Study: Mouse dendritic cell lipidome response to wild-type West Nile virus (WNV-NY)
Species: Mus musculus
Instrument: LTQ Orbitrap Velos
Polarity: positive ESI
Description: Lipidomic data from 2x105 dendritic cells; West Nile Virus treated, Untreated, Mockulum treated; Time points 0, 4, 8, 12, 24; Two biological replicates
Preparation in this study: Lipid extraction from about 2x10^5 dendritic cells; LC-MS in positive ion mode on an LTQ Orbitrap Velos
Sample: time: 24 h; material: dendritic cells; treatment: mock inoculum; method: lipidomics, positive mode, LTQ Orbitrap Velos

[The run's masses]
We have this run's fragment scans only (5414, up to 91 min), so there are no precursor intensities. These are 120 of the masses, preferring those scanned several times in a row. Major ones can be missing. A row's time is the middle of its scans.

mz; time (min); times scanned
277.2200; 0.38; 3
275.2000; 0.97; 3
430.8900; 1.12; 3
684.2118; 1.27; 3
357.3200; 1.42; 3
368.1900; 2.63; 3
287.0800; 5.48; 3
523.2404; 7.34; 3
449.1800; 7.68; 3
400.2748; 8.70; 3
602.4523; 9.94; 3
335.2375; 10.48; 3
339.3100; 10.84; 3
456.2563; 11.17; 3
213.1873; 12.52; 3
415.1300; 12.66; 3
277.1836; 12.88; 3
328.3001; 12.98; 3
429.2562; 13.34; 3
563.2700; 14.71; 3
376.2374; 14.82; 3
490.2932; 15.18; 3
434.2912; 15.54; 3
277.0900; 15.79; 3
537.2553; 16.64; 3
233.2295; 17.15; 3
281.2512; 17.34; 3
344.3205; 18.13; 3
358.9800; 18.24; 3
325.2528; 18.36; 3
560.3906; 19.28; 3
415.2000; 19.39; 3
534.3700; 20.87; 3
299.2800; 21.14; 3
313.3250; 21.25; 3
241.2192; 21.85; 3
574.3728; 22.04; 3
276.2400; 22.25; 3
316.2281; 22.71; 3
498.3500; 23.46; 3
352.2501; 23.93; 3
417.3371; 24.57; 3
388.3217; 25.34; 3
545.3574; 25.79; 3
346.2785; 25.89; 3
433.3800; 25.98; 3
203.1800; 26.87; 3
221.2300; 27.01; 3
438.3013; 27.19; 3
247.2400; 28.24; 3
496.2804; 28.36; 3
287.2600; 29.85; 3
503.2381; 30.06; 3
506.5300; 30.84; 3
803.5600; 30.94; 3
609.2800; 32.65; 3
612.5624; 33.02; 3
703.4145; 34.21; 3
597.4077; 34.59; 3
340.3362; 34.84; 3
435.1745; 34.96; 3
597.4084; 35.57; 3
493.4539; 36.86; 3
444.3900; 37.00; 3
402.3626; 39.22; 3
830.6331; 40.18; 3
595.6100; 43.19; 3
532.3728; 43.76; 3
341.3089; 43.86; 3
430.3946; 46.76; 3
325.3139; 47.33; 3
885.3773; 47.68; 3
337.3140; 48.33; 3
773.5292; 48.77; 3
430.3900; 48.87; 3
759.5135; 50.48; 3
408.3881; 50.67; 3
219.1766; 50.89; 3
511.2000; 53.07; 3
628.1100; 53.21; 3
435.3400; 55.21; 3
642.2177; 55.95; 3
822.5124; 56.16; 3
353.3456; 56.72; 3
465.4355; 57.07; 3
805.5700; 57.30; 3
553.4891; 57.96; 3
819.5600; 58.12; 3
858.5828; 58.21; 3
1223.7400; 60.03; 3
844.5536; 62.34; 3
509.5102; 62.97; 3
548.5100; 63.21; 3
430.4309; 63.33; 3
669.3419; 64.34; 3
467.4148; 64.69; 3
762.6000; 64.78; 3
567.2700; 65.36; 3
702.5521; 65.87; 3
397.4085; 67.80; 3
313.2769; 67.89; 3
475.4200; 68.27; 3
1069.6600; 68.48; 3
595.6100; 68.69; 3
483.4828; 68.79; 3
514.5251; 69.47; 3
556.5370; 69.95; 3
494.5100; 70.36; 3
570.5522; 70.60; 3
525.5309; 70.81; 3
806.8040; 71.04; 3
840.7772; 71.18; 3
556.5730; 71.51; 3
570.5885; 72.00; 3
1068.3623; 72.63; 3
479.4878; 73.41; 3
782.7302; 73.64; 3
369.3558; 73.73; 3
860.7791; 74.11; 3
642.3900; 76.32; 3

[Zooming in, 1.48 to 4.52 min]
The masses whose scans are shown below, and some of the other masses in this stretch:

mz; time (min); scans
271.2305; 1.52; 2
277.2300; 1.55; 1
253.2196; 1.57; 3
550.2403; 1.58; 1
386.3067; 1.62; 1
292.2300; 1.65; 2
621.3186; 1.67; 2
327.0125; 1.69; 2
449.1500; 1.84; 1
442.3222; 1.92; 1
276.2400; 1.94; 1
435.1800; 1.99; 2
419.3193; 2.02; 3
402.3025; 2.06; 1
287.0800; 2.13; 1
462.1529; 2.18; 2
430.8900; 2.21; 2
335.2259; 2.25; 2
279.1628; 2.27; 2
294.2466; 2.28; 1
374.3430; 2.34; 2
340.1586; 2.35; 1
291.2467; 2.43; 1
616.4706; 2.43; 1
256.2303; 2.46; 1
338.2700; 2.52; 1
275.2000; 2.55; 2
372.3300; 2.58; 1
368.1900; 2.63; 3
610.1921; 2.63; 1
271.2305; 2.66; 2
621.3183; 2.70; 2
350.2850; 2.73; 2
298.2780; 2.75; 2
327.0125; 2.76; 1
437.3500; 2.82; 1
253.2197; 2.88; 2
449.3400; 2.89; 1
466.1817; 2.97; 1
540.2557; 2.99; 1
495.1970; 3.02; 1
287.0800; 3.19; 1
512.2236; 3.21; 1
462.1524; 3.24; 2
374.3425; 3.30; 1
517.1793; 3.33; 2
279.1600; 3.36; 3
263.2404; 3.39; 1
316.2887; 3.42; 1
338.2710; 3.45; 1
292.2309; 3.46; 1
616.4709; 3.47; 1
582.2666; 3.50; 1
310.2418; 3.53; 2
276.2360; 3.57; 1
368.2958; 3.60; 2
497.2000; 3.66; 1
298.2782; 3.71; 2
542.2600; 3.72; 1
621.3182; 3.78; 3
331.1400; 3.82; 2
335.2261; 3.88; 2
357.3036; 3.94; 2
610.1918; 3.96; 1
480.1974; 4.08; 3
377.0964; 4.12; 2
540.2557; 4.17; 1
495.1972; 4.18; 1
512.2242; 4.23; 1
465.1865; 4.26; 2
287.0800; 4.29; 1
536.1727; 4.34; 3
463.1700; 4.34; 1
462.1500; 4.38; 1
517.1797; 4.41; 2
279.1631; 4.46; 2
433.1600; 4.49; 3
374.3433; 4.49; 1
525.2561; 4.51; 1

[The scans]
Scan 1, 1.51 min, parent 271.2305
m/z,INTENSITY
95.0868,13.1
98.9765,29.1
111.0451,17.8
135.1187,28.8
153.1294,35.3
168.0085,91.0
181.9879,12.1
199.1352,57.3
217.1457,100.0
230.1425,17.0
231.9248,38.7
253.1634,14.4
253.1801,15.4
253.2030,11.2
Small ions: 153.1294 C10H17O+.

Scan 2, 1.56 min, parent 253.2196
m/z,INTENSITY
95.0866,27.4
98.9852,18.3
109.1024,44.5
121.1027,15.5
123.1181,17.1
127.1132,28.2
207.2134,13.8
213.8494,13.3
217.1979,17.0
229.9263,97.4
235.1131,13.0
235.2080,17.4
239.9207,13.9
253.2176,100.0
Mass differences fit 2 H2O to 217.1979, CH2O2 to 207.2134. Small ions: 127.1132 C8H15O+, 121.1027 C9H13+.

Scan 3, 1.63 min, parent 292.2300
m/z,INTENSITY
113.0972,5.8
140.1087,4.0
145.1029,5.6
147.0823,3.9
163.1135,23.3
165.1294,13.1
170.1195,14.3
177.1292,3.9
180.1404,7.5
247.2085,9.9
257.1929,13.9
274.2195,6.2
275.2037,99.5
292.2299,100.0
Ion formula C18H30NO2+; adduct and structure open. (p = 1.00).
Annotated peaks:
- 113.0972 = C7H13O+ (loss of C11H17NO)
- 145.1029 = C11H13+ (loss of C7H17NO2)
- 163.1135 = C11H15O+ (loss of C7H15NO)
- 165.1294 = C11H17O+ (loss of C7H13NO)
- 170.1195 = C9H16NO2+ (loss of C9H14)
- 180.1404 = C11H18NO+ (loss of C7H12O)
- 247.2085 = C17H27O+ (loss of CH3NO)
- 257.1929 = C18H25O+ (loss of H2O + NH3)
- 274.2195 = C18H28NO+ (loss of H2O)
- 275.2037 = C18H27O2+ (loss of NH3)
- 292.2299 = C18H30NO2+ precursor

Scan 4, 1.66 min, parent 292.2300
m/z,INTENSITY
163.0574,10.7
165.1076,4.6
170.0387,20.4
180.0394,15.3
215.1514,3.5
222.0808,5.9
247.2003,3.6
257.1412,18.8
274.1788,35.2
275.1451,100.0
Ion formula C18H30NO2+; adduct and structure open. A better scan would help confirm this. Some main peaks are unassigned, so the spectrum may be mixed.

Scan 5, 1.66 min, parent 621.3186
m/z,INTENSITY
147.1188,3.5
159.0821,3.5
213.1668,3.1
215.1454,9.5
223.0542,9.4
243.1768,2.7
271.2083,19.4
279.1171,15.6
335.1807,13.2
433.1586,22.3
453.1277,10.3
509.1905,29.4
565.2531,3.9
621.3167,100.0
Ion C33H51O7P2+, likely [M+H]+ of C33H50O7P2; structure open. (p = 0.96).
Annotated peaks:
- 147.1188 = C11H15+
- 159.0821 = C11H11O+
- 213.1668 = C16H21+
- 215.1454 = C15H19O+
- 223.0542 = C11H12O3P+
- 243.1768 = C17H23O+
- 271.2083 = C19H27O+
- 279.1171 = C15H20O3P+
- 335.1807 = C19H28O3P+
- 433.1586 = C19H31O7P2+ (loss of C14H20)
- 453.1277 = C21H27O7P2+ (loss of C12H24)
- 509.1905 = C25H35O7P2+ (loss of C8H16)
- 565.2531 = C29H43O7P2+ (loss of C4H8)
- 621.3167 = C33H51O7P2+ precursor

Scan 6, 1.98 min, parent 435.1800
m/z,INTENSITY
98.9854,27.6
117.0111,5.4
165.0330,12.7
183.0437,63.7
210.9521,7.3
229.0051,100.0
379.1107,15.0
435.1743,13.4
No confident match or formula.

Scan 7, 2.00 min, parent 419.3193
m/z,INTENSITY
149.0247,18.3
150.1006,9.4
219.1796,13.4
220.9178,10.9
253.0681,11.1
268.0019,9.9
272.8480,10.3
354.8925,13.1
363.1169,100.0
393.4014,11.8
Best ion formula, uncertain: C26H43O4+.

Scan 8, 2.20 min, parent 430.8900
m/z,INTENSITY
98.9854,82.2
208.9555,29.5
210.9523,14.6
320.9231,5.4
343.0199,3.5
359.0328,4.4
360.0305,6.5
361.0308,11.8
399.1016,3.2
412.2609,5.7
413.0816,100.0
Likely inorganic or metal-containing ion. (p = 0.80)

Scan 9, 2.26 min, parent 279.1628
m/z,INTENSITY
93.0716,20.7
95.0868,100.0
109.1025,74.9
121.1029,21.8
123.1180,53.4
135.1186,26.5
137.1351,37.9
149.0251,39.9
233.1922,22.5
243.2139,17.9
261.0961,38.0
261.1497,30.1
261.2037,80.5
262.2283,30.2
Ion C16H23O4+, likely [M+H]+ of C16H22O4; structure open. A better scan would help confirm this. (p = 0.90).
Annotated peaks:
- 93.0716 = C7H9+ (loss of C9H14O4)
- 95.0868 = C7H11+ (loss of C9H12O4)
- 109.1025 = C8H13+ (loss of C8H10O4)
- 121.1029 = C9H13+ (loss of C7H10O4)
- 123.1180 = C9H15+ (loss of C7H8O4)
- 135.1186 = C10H15+ (loss of C6H8O4)
- 137.1351 = C10H17+ (loss of C6H6O4)
- 149.0251 = C8H5O3+ (loss of C8H18O)

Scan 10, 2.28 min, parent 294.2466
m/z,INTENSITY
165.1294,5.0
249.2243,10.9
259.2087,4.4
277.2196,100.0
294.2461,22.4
Ion formula C18H32NO2+; adduct and structure open. (p = 1.00).
Annotated peaks:
- 165.1294 = C11H17O+ (loss of C7H15NO)
- 249.2243 = C17H29O+ (loss of CH3NO)
- 259.2087 = C18H27O+ (loss of H2O + NH3)
- 277.2196 = C18H29O2+ (loss of NH3)
- 294.2461 = C18H32NO2+ precursor

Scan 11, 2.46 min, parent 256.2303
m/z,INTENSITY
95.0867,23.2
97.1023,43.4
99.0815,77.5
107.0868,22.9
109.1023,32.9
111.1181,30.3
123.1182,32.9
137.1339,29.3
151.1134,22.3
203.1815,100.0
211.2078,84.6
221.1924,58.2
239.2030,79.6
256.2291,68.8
Ion formula C15H30NO2+; adduct and structure open. (p = 0.98).
Annotated peaks:
- 95.0867 = C7H11+ (loss of C8H19NO2)
- 97.1023 = C7H13+ (loss of C8H17NO2)
- 99.0815 = C6H11O+ (loss of C9H19NO)
- 107.0868 = C8H11+
- 109.1023 = C8H13+ (loss of C7H17NO2)
- 111.1181 = C8H15+ (loss of C7H15NO2)
- 123.1182 = C9H15+ (loss of C6H15NO2)
- 137.1339 = C10H17+ (loss of C5H13NO2)
- 203.1815 = C15H23+ (loss of 2 H2O + NH3)
- 211.2078 = C14H27O+ (loss of CH3NO)
- 221.1924 = C15H25O+ (loss of H2O + NH3)
- 239.2030 = C15H27O2+ (loss of NH3)
- 256.2291 = C15H30NO2+ precursor

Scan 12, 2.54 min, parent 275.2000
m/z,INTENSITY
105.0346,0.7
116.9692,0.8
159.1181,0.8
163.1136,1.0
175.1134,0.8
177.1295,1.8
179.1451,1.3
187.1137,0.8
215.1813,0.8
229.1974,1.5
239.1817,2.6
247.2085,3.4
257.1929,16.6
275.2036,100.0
Best ion formula, uncertain: C18H27O2+. (p = 0.80).
Chance of each structure for C18H26O2 [M+H]+:
- 0.07 Nandrolone, CC12CCC3C4CCC(=O)C=C4CCC3C1CCC2O
- 0.07 CC12CCC3C4=CC(=O)CCC4CCC3C1CCC2O
- 0.86 other
Annotated peaks:
- 105.0346 = C7H5O+ (loss of C11H22O)
- 159.1181 = C12H15+ (loss of C6H12O2)
- 163.1136 = C11H15O+ (loss of C7H12O)
- 175.1134 = C12H15O+ (loss of C6H12O)
- 177.1295 = C12H17O+ (loss of C6H10O)
- 179.1451 = C12H19O+ (loss of C6H8O)
- 187.1137 = C13H15O+ (loss of C5H12O)
- 215.1813 = C16H23+ (loss of C2H4O2)
- 229.1974 = C17H25+ (loss of CH2O2)
- 239.1817 = C18H23+ (loss of 2 H2O)
- 247.2085 = C17H27O+ (loss of CO)
- 257.1929 = C18H25O+ (loss of H2O)
- 275.2036 = C18H27O2+ precursor

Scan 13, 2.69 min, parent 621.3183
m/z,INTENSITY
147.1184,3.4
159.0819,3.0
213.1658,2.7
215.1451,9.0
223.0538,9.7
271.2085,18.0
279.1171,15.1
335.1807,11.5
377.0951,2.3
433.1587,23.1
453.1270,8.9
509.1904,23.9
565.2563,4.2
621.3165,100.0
Ion C33H51O7P2+, likely [M+H]+ of C33H50O7P2; structure open. (p = 0.95).
Annotated peaks:
- 147.1184 = C11H15+
- 159.0819 = C11H11O+
- 213.1658 = C16H21+
- 215.1451 = C15H19O+
- 223.0538 = C11H12O3P+
- 271.2085 = C19H27O+
- 279.1171 = C15H20O3P+
- 335.1807 = C19H28O3P+
- 377.0951 = C15H23O7P2+
- 433.1587 = C19H31O7P2+ (loss of C14H20)
- 453.1270 = C21H27O7P2+ (loss of C12H24)
- 509.1904 = C25H35O7P2+ (loss of C8H16)
- 565.2563 = C29H43O7P2+ (loss of C4H8)
- 621.3165 = C33H51O7P2+ precursor

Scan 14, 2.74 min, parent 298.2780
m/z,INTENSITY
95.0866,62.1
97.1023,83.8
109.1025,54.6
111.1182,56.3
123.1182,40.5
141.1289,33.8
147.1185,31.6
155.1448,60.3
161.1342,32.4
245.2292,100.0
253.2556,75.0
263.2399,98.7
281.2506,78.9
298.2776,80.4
Ion formula C18H36NO2+; adduct and structure open. (p = 0.98).
Chance of each structure for C18H35NO2 [M+H]+:
- 0.25 10-oxooctadecanamide, CCCCCCCCC(=O)CCCCCCCCC(N)=O
- 0.08 8-(3-octyloxiran-2-yl)octanamide, CCCCCCCCC1OC1CCCCCCCC(N)=O
- 0.67 other
Annotated peaks:
- 95.0866 = C7H11+
- 97.1023 = C7H13+
- 109.1025 = C8H13+ (loss of C10H23NO2)
- 111.1182 = C8H15+ (loss of C10H21NO2)
- 123.1182 = C9H15+ (loss of C9H21NO2)
- 141.1289 = C9H17O+ (loss of C9H19NO)
- 147.1185 = C11H15+
- 155.1448 = C10H19O+ (loss of C8H17NO)
- 161.1342 = C12H17+
- 245.2292 = C18H29+ (loss of 2 H2O + NH3)
- 253.2556 = C17H33O+ (loss of CH3NO)
- 263.2399 = C18H31O+ (loss of H2O + NH3)
- 281.2506 = C18H33O2+ (loss of NH3)
- 298.2776 = C18H36NO2+ precursor

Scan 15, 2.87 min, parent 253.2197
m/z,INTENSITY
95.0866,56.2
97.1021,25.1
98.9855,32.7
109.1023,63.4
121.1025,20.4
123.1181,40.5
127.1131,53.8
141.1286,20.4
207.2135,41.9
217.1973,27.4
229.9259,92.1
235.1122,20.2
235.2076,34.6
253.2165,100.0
The ion at 127.1131 would be the monomer if this is a proton-bound dimer. Mass differences fit CH2O2 to 207.2135.

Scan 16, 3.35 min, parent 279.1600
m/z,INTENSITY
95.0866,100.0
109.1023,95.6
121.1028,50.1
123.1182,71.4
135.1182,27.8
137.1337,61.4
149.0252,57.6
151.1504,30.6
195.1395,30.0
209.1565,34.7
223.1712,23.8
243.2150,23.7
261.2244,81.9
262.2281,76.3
Ion formula C16H23O4+; adduct and structure open. (p = 0.97).
Annotated peaks:
- 95.0866 = C7H11+ (loss of C9H12O4)
- 109.1023 = C8H13+ (loss of C8H10O4)
- 121.1028 = C9H13+ (loss of C7H10O4)
- 123.1182 = C9H15+ (loss of C7H8O4)
- 135.1182 = C10H15+ (loss of C6H8O4)
- 137.1337 = C10H17+ (loss of C6H6O4)
- 149.0252 = C8H5O3+ (loss of C8H18O)
- 151.1504 = C11H19+ (loss of C5H4O4)
- 195.1395 = C12H19O2+ (loss of C4H4O2)
- 209.1565 = C13H21O2+ (loss of C3H2O2)
- 223.1712 = C14H23O2+ (loss of C2O2)

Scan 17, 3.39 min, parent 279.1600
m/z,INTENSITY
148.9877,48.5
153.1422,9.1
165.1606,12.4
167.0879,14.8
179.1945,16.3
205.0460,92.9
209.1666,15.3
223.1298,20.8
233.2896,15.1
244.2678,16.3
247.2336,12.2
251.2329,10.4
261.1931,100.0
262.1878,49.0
Ion formula C16H23O4+; adduct and structure open. A better scan would help confirm this. Some main peaks are unassigned, so the spectrum may be mixed.

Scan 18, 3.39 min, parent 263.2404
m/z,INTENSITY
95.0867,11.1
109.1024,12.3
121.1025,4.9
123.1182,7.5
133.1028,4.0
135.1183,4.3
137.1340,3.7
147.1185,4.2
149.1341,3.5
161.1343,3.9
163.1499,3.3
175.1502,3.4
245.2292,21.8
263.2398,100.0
Ion formula C18H31O+; adduct and structure open. (p = 1.00).
Annotated peaks:
- 95.0867 = C7H11+ (loss of C11H20O)
- 109.1024 = C8H13+ (loss of C10H18O)
- 121.1025 = C9H13+ (loss of C9H18O)
- 123.1182 = C9H15+ (loss of C9H16O)
- 133.1028 = C10H13+ (loss of C8H18O)
- 135.1183 = C10H15+ (loss of C8H16O)
- 137.1340 = C10H17+ (loss of C8H14O)
- 147.1185 = C11H15+ (loss of C7H16O)
- 149.1341 = C11H17+ (loss of C7H14O)
- 161.1343 = C12H17+ (loss of C6H14O)
- 163.1499 = C12H19+ (loss of C6H12O)
- 175.1502 = C13H19+ (loss of C5H12O)
- 245.2292 = C18H29+ (loss of H2O)
- 263.2398 = C18H31O+ precursor

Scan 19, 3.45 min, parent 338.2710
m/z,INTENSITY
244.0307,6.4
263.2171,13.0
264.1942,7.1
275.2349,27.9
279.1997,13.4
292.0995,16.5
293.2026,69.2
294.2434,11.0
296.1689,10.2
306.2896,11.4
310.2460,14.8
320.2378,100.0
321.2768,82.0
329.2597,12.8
Best ion formula, uncertain: C20H36NO3+.

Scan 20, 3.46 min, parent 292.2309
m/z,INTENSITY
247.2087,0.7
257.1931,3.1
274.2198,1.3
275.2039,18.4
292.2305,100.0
Ion formula C18H30NO2+; adduct and structure open. (p = 1.00).
Annotated peaks:
- 247.2087 = C17H27O+ (loss of CH3NO)
- 257.1931 = C18H25O+ (loss of H2O + NH3)
- 274.2198 = C18H28NO+ (loss of H2O)
- 275.2039 = C18H27O2+ (loss of NH3)
- 292.2305 = C18H30NO2+ precursor

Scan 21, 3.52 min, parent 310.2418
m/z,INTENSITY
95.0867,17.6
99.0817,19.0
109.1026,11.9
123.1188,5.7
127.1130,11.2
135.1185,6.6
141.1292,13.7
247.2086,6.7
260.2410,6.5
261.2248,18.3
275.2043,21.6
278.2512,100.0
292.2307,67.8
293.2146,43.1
Ion formula C18H32NO3+; adduct and structure open. (p = 0.98).
Annotated peaks:
- 95.0867 = C7H11+
- 99.0817 = C6H11O+
- 109.1026 = C8H13+
- 123.1188 = C9H15+ (loss of C9H17NO3)
- 127.1130 = C8H15O+ (loss of C10H17NO2)
- 135.1185 = C10H15+ (loss of C8H17NO3)
- 141.1292 = C9H17O+ (loss of C9H15NO2)
- 247.2086 = C17H27O+ (loss of CH5NO2)
- 275.2043 = C18H27O2+ (loss of H2O + NH3)
- 292.2307 = C18H30NO2+ (loss of H2O)
- 293.2146 = C18H29O3+ (loss of NH3)

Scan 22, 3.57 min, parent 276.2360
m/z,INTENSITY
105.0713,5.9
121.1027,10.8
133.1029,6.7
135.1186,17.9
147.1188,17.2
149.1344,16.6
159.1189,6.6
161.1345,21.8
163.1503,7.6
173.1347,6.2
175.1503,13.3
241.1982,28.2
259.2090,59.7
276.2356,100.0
Ion formula C18H30NO+; adduct and structure open. (p = 0.98).
Annotated peaks:
- 105.0713 = C8H9+ (loss of C10H21NO)
- 121.1027 = C9H13+ (loss of C9H17NO)
- 133.1029 = C10H13+ (loss of C8H17NO)
- 135.1186 = C10H15+ (loss of C8H15NO)
- 147.1188 = C11H15+ (loss of C7H15NO)
- 149.1344 = C11H17+ (loss of C7H13NO)
- 159.1189 = C12H15+ (loss of C6H15NO)
- 161.1345 = C12H17+ (loss of C6H13NO)
- 163.1503 = C12H19+ (loss of C6H11NO)
- 173.1347 = C13H17+ (loss of C5H13NO)
- 175.1503 = C13H19+ (loss of C5H11NO)
- 241.1982 = C18H25+ (loss of H2O + NH3)
- 259.2090 = C18H27O+ (loss of NH3)
- 276.2356 = C18H30NO+ precursor

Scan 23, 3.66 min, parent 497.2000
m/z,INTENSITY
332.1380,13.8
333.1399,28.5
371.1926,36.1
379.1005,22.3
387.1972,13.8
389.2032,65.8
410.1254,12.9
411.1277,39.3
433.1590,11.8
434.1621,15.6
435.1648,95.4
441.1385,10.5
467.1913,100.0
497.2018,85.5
Formula candidates: C23H33N2O8S+, score 0.16. Mass differences fit CH2O to 467.1913, C4H8 to 441.1385.

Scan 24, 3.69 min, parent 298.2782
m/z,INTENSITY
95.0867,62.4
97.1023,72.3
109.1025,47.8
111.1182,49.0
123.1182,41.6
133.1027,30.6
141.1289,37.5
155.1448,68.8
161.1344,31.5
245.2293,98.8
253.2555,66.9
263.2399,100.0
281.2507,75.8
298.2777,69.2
Ion formula C18H36NO2+; adduct and structure open. (p = 0.98).
Chance of each structure for C18H35NO2 [M+H]+:
- 0.25 10-oxooctadecanamide, CCCCCCCCC(=O)CCCCCCCCC(N)=O
- 0.08 8-(3-octyloxiran-2-yl)octanamide, CCCCCCCCC1OC1CCCCCCCC(N)=O
- 0.67 other
Annotated peaks:
- 95.0867 = C7H11+
- 97.1023 = C7H13+
- 109.1025 = C8H13+ (loss of C10H23NO2)
- 111.1182 = C8H15+ (loss of C10H21NO2)
- 123.1182 = C9H15+ (loss of C9H21NO2)
- 133.1027 = C10H13+
- 141.1289 = C9H17O+ (loss of C9H19NO)
- 155.1448 = C10H19O+ (loss of C8H17NO)
- 161.1344 = C12H17+
- 245.2293 = C18H29+ (loss of 2 H2O + NH3)
- 253.2555 = C17H33O+ (loss of CH3NO)
- 263.2399 = C18H31O+ (loss of H2O + NH3)
- 281.2507 = C18H33O2+ (loss of NH3)
- 298.2777 = C18H36NO2+ precursor

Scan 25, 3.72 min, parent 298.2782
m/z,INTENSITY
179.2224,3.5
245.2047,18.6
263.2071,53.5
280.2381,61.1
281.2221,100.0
Best ion formula, uncertain: C18H36NO2+. Some main peaks are unassigned, so the spectrum may be mixed.

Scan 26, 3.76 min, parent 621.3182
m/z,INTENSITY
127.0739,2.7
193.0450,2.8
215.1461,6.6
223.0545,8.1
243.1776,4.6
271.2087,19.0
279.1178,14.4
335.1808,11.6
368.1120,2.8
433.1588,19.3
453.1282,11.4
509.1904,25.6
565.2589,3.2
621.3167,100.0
Ion C33H51O7P2+, likely [M+H]+ of C33H50O7P2; structure open. (p = 0.94). Class: Benzene and substituted derivatives.
Annotated peaks:
- 215.1461 = C15H19O+
- 223.0545 = C11H12O3P+
- 243.1776 = C17H23O+
- 271.2087 = C19H27O+
- 279.1178 = C15H20O3P+
- 335.1808 = C19H28O3P+
- 433.1588 = C19H31O7P2+ (loss of C14H20)
- 453.1282 = C21H27O7P2+ (loss of C12H24)
- 509.1904 = C25H35O7P2+ (loss of C8H16)
- 621.3167 = C33H51O7P2+ precursor

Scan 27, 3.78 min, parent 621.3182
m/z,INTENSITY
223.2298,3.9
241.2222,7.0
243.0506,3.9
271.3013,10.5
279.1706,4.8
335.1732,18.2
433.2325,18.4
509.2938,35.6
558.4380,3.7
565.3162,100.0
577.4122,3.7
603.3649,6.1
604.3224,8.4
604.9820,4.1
Ion formula C33H51O7P2+; adduct and structure open. A better scan would help confirm this.

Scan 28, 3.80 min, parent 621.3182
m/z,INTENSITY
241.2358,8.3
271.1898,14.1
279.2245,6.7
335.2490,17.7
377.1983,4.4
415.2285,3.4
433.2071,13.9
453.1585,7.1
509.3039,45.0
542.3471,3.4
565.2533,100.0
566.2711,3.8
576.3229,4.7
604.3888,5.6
Ion C33H51O7P2+, likely [M+H]+ of C33H50O7P2; structure open. A better scan would help confirm this. (p = 0.88).
Chance of each structure for C33H50O7P2 [M+H]+:
- 0.29 CC(C)(C)c1ccc(OP2OCC3(CO2)COP(=O)(Oc2ccc(C(C)(C)C)cc2C(C)(C)C)OC3)c(C(C)(C)C)c1
- 0.03 CC(C)(C)c1ccc(OP2(=O)OCC3(CO2)COP(=O)(c2ccc(C(C)(C)C)cc2C(C)(C)C)OC3)c(C(C)(C)C)c1 (in silico)
- 0.68 other
Annotated peaks:
- 565.2533 = C29H43O7P2+ (loss of C4H8)

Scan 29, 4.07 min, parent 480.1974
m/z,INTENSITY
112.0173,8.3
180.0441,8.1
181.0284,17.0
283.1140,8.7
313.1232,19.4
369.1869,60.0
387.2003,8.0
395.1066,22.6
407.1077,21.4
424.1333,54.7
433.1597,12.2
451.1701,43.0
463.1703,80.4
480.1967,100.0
Formula candidates: C24H31N3NaO4S+, score 0.39; C29H26N3O4+, score 0.19.

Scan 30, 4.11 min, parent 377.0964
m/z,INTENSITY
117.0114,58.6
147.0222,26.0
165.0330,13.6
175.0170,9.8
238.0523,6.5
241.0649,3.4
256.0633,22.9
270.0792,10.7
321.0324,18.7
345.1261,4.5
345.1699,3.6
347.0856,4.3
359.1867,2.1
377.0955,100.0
Probably not a sample metabolite as such: calcium adduct ion, CaC17H21O7+. (p = 0.78)

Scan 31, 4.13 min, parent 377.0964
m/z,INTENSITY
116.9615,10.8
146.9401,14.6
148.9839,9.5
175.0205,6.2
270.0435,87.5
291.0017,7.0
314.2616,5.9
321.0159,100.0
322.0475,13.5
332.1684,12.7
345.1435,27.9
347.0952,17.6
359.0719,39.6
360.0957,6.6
Probably not a sample metabolite as such: calcium adduct ion, CaC17H21O7+. A better scan would help confirm this. (p = 0.75)

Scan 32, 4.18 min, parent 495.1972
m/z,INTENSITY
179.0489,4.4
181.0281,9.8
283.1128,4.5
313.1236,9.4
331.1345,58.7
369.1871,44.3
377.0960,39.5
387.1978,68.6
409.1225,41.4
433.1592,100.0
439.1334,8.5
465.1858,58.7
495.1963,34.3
Formula candidates: C21H37O9P2+, score 0.19.

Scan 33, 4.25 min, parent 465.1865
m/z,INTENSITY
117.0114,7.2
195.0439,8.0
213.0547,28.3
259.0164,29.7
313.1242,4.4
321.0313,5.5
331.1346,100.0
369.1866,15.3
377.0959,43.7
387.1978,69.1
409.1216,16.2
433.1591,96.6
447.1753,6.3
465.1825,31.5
Formula candidates: C20H35O8P2+, score 0.18.

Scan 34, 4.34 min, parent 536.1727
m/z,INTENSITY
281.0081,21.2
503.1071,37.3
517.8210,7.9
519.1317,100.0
Likely siloxane background ion. A better scan would help confirm this. (p = 0.93)

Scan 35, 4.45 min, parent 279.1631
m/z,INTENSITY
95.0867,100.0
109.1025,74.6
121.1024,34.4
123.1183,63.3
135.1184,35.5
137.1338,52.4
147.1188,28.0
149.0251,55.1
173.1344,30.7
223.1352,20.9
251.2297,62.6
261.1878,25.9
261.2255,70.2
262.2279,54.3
Ion C16H23O4+, likely [M+H]+ of C16H22O4; structure open. (p = 0.93).
Annotated peaks:
- 95.0867 = C7H11+ (loss of C9H12O4)
- 109.1025 = C8H13+ (loss of C8H10O4)
- 121.1024 = C9H13+ (loss of C7H10O4)
- 123.1183 = C9H15+ (loss of C7H8O4)
- 135.1184 = C10H15+ (loss of C6H8O4)
- 137.1338 = C10H17+ (loss of C6H6O4)
- 147.1188 = C11H15+ (loss of C5H8O4)
- 149.0251 = C8H5O3+ (loss of C8H18O)
- 173.1344 = C13H17+ (loss of C3H6O4)
- 223.1352 = C13H19O3+ (loss of C3H4O)

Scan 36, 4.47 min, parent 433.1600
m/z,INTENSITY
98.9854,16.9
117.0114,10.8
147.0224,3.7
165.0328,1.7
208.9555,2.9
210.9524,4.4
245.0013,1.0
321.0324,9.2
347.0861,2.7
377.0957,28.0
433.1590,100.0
Best ion formula, uncertain: C19H31O7P2+. (p = 0.53).
Chance of each structure for C19H30O7P2 [M+H]+:
- 0.13 CC(C)(C)c1ccc(OP2(=O)OCC3(COP(=O)(O)C3)CO2)c(C(C)(C)C)c1 (in silico)
- 0.87 other
Annotated peaks:
- 98.9854 = H4O4P+
- 147.0224 = C5H8O3P+
- 165.0328 = C5H10O4P+
- 321.0324 = C11H15O7P2+ (loss of C8H16)
- 347.0861 = C14H21O6P2+ (loss of C5H10O)
- 377.0957 = C15H23O7P2+ (loss of C4H8)
- 433.1590 = C19H31O7P2+ precursor

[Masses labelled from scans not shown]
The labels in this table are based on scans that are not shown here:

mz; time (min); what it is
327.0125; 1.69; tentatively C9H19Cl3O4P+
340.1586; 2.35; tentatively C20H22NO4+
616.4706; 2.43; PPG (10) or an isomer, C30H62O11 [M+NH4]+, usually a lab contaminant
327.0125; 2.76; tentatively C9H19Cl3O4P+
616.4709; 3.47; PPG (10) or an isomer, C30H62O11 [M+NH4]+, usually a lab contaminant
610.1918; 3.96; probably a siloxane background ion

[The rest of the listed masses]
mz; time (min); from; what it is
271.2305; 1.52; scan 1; unknown
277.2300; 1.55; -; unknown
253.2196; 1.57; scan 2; unknown
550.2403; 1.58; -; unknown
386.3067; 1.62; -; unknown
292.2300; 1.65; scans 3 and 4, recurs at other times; C18H30NO2+ (perhaps background, or a peak's tail)
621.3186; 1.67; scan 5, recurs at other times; probably C33H50O7P2 [M+H]+ (perhaps background, or a peak's tail)
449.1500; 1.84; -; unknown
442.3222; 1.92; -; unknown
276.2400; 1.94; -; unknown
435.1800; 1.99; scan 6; unknown
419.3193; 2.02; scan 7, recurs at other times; tentatively C26H43O4+ (perhaps background, or a peak's tail)
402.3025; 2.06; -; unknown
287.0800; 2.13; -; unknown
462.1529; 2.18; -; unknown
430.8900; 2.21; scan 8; probably an inorganic or metal-containing ion
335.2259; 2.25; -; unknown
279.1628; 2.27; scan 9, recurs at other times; probably C16H22O4 [M+H]+ (perhaps background, or a peak's tail)
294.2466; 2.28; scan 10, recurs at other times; C18H32NO2+ (perhaps background, or a peak's tail)
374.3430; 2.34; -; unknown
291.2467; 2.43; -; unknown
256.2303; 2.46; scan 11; C15H30NO2+
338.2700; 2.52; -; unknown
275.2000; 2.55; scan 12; tentatively C18H27O2+
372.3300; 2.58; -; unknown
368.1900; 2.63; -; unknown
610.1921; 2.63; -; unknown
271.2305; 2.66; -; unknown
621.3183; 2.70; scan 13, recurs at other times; probably C33H50O7P2 [M+H]+ (perhaps background, or a peak's tail)
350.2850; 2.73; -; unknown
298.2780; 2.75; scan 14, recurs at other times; C18H36NO2+ (perhaps background, or a peak's tail)
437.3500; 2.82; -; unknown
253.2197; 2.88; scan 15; unknown
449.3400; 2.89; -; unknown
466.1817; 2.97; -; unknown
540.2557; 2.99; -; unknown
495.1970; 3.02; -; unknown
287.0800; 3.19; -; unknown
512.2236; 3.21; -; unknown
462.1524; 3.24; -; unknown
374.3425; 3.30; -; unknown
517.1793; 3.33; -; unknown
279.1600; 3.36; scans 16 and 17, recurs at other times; C16H23O4+ (perhaps background, or a peak's tail)
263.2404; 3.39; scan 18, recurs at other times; C18H31O+ (perhaps background, or a peak's tail)
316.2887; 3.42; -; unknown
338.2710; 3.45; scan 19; tentatively C20H36NO3+
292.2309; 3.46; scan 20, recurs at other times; C18H30NO2+ (perhaps background, or a peak's tail)
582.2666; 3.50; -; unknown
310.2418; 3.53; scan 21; C18H32NO3+
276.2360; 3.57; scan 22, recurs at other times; C18H30NO+ (perhaps background, or a peak's tail)
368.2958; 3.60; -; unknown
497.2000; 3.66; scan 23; unknown
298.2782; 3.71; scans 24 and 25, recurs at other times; C18H36NO2+ (perhaps background, or a peak's tail)
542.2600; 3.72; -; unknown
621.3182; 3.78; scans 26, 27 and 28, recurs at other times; probably C33H50O7P2 [M+H]+ (perhaps background, or a peak's tail)
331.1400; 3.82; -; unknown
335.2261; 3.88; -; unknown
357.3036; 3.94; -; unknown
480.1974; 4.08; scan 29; unknown
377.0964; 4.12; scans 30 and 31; probably a calcium adduct ion
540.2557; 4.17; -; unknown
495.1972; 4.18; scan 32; unknown
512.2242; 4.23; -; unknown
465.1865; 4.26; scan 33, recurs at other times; unknown (perhaps background, or a peak's tail)
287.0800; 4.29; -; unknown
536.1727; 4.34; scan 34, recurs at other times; probably a siloxane background ion (perhaps background, or a peak's tail)
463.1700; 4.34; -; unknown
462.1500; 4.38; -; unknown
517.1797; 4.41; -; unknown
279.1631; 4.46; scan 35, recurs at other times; probably C16H22O4 [M+H]+ (perhaps background, or a peak's tail)
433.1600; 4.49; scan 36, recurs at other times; tentatively C19H31O7P2+ (perhaps background, or a peak's tail)
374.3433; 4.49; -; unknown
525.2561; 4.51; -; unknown